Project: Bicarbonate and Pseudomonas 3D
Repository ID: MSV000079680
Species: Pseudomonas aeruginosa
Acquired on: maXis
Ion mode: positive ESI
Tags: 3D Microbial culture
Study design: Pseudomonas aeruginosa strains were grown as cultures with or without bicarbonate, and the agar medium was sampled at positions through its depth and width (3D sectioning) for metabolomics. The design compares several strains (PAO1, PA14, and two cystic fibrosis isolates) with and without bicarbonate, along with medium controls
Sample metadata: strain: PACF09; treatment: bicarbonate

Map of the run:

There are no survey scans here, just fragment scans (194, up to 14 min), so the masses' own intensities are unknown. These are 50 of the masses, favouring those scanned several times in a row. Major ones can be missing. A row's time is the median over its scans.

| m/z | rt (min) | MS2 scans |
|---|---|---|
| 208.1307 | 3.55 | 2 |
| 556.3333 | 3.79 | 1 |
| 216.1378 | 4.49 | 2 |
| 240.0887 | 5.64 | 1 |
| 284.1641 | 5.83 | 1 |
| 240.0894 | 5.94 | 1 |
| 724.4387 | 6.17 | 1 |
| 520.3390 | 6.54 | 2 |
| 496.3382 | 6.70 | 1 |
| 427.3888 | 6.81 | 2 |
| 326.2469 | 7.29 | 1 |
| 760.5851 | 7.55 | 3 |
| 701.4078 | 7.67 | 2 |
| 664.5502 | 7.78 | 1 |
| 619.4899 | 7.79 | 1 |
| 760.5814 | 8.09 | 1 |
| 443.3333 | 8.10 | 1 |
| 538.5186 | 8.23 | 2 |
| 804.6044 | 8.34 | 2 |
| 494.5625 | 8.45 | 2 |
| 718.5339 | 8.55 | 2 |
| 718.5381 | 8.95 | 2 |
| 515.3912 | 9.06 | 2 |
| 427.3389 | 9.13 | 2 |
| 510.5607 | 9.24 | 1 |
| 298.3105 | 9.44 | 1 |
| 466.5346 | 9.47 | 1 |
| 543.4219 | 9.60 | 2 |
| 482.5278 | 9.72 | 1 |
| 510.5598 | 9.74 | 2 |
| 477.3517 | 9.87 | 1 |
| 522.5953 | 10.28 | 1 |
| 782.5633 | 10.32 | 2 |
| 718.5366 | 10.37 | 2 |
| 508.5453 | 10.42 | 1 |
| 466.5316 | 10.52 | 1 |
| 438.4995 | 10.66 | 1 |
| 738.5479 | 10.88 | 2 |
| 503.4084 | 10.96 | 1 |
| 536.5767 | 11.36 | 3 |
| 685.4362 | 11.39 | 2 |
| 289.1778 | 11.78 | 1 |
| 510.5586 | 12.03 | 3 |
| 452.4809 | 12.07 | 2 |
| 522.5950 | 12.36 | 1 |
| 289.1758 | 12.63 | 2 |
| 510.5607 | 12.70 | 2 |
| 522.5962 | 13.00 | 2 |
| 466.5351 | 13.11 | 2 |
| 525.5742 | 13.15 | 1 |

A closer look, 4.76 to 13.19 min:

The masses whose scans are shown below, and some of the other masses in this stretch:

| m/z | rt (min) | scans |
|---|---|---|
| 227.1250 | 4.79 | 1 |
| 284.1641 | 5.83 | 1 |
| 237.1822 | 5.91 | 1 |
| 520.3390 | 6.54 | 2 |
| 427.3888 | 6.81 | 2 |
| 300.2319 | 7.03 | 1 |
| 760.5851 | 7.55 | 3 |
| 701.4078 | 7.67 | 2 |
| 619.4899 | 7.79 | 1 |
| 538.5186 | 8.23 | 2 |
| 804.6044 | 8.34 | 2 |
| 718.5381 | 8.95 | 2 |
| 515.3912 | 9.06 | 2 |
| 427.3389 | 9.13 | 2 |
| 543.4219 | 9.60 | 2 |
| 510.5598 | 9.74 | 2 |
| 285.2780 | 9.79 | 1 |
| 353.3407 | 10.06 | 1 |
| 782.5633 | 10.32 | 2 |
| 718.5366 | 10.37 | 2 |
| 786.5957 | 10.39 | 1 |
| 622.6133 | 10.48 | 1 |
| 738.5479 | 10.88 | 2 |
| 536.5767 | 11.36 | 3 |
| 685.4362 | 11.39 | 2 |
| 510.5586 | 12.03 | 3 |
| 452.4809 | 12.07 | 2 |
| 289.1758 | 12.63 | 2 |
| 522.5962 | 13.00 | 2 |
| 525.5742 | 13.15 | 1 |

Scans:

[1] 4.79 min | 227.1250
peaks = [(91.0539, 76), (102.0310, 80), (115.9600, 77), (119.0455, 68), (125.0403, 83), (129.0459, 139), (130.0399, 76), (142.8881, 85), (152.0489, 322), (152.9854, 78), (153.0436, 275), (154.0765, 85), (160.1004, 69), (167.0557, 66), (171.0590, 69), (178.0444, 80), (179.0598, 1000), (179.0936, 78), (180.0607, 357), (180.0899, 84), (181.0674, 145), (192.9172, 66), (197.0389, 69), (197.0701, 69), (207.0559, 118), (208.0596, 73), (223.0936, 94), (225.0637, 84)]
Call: Not annotated.

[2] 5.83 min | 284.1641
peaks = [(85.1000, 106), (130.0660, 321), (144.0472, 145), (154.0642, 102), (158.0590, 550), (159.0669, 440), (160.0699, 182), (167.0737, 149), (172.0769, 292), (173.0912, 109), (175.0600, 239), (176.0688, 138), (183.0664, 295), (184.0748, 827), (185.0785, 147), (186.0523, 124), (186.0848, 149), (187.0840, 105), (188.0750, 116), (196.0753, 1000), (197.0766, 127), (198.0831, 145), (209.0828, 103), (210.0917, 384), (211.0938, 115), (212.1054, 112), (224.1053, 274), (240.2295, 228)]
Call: Ranked ion formulas (unconfirmed): C18H22NO2+ 0.91. Top candidate: [M+H]+ of C18H21NO2. If C18H22NO2+: fragments: 224.1053 C15H14NO+, 212.1054 C14H14NO+, 210.0917 C14H12NO+, 196.0753 C13H10NO+, 184.0748 C12H10NO+, 158.0590 C10H8NO+, 154.0642 C11H8N+, 130.0660 C9H8N+, 85.1000 C6H13+.

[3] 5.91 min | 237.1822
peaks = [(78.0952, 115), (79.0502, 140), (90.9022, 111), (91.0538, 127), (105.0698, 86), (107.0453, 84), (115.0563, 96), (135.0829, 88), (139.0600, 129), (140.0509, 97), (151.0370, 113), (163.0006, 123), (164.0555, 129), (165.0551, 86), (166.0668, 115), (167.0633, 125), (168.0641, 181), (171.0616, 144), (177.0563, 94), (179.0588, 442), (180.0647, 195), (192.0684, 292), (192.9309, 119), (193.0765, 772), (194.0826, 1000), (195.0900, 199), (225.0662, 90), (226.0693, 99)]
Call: Not annotated.

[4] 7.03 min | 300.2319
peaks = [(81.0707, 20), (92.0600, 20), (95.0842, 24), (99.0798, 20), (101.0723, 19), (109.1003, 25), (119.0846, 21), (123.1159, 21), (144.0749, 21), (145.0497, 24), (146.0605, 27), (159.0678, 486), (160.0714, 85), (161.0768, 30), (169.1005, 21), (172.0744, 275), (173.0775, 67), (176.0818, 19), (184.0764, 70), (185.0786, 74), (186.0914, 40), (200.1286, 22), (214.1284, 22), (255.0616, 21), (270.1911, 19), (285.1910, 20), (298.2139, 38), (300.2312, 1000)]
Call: Tentatively 2-Undecyl-4(1H)-quinolinone, CCCCCCCCCCCc1cc(=O)c2ccccc2[nH]1 or a related isomer (C20H29NO, [M+H]+).
Fragment ions:
  300.2312 = C20H30NO+ (precursor)
  186.0914 = C12H12NO+ loss of C8H18
  172.0744 = C11H10NO+ loss of C9H20
  169.1005 = C13H13+ loss of C7H17NO
  159.0678 = C10H9NO+•
  146.0605 = C9H8NO+ loss of C11H22
  123.1159 = C9H15+ loss of C11H15NO
  119.0846 = C9H11+ loss of C11H19NO
  109.1003 = C8H13+ loss of C12H17NO
  99.0798 = C6H11O+
  95.0842 = C7H11+
  81.0707 = C6H9+

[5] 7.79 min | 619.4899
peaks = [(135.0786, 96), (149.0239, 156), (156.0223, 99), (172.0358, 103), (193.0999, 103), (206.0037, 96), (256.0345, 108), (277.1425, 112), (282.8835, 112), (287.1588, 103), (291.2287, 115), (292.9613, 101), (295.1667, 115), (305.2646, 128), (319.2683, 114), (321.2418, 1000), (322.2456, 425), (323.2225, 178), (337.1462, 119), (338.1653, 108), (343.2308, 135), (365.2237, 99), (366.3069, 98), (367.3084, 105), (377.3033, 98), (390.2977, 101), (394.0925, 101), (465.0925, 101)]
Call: Best ion formula, uncertain: C38H67O6+. This scan alone may not settle the call.

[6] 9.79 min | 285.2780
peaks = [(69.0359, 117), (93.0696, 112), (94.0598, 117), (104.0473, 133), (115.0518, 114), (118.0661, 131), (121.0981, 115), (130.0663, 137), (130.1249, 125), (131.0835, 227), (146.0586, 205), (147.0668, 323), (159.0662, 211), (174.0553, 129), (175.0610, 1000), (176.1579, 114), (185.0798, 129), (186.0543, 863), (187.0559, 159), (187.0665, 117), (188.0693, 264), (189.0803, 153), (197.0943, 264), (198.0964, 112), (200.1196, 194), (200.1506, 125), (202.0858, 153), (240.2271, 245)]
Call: Unknown.

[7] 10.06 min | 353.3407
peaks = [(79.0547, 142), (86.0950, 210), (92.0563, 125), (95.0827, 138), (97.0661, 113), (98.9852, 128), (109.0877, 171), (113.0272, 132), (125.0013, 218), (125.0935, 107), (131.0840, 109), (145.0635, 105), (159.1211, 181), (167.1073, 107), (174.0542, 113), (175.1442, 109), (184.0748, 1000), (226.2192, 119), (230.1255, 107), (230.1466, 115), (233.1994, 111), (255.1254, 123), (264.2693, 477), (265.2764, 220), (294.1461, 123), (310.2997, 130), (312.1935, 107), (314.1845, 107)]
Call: Fragments with one fitting formula: 86.0950 C5H12N+, 79.0547 C6H7+.

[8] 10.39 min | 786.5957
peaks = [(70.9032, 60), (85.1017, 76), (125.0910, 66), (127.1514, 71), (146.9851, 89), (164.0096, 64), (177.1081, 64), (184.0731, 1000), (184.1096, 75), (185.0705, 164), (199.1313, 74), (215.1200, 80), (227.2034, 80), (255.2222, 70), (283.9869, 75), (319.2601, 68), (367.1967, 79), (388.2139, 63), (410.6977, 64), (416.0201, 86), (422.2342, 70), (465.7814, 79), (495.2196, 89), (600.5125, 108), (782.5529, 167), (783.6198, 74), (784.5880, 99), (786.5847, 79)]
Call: Best ion formula, uncertain: C44H85NO8P+.
Fragment ions:
  600.5125 = C35H71NO4P+ loss of C9H14O4
  388.2139 = C22H30NO5+
  319.2601 = C21H35O2+
  199.1313 = C11H19O3+
  184.1096 = C6H19NO3P+
  184.0731 = C5H15NO4P+
  164.0096 = C4H7NO4P+
  146.9851 = C4H4O4P+
  85.1017 = C6H13+

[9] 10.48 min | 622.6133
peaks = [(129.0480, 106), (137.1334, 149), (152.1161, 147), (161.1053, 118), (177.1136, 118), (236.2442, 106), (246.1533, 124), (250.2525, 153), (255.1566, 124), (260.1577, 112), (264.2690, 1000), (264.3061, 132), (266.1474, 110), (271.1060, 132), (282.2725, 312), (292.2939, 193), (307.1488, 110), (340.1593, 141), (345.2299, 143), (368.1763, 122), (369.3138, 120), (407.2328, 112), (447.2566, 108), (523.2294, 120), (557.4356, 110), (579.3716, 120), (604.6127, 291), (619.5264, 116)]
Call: Best ion formula, uncertain: C40H80NO3+. Some main peaks are unassigned, so the spectrum may be mixed.

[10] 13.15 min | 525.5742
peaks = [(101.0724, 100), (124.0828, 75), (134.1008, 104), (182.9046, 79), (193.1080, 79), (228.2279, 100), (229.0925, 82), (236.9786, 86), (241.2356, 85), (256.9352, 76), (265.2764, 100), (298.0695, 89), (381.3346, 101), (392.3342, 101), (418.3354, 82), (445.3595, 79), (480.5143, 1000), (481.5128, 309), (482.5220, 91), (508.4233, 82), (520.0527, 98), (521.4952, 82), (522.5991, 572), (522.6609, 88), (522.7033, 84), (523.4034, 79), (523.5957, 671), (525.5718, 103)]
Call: Neutral losses: C2H7N to 480.5143.

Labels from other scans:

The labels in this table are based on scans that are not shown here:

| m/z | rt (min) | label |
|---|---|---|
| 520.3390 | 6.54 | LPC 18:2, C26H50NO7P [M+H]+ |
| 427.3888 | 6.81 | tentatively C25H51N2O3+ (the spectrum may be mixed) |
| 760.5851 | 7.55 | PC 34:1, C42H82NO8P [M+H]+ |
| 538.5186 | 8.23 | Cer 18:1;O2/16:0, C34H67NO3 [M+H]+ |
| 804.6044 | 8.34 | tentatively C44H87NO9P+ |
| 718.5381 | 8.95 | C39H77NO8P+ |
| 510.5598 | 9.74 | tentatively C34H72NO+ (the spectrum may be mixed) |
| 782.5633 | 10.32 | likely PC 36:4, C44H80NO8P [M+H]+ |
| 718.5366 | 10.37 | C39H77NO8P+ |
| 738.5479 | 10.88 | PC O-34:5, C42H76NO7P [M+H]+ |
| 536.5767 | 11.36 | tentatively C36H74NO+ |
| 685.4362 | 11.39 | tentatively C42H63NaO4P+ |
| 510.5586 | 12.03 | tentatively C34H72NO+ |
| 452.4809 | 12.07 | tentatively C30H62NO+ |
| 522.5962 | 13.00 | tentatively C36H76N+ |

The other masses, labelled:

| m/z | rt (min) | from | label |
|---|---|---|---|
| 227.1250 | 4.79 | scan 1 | no label |
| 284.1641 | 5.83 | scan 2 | no label |
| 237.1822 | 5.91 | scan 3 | no label |
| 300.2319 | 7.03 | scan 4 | tentatively 2-Undecyl-4(1H)-quinolinone or an isomer, C20H29NO [M+H]+ |
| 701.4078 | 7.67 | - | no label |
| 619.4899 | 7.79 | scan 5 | tentatively C38H67O6+ |
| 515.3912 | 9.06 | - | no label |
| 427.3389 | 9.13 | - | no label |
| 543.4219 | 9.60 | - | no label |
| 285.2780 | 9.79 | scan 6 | no label |
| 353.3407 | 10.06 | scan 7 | no label |
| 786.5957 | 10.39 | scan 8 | tentatively C44H85NO8P+ |
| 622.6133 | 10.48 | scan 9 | tentatively C40H80NO3+ (the spectrum may be mixed) |
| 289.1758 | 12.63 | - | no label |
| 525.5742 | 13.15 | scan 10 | no label |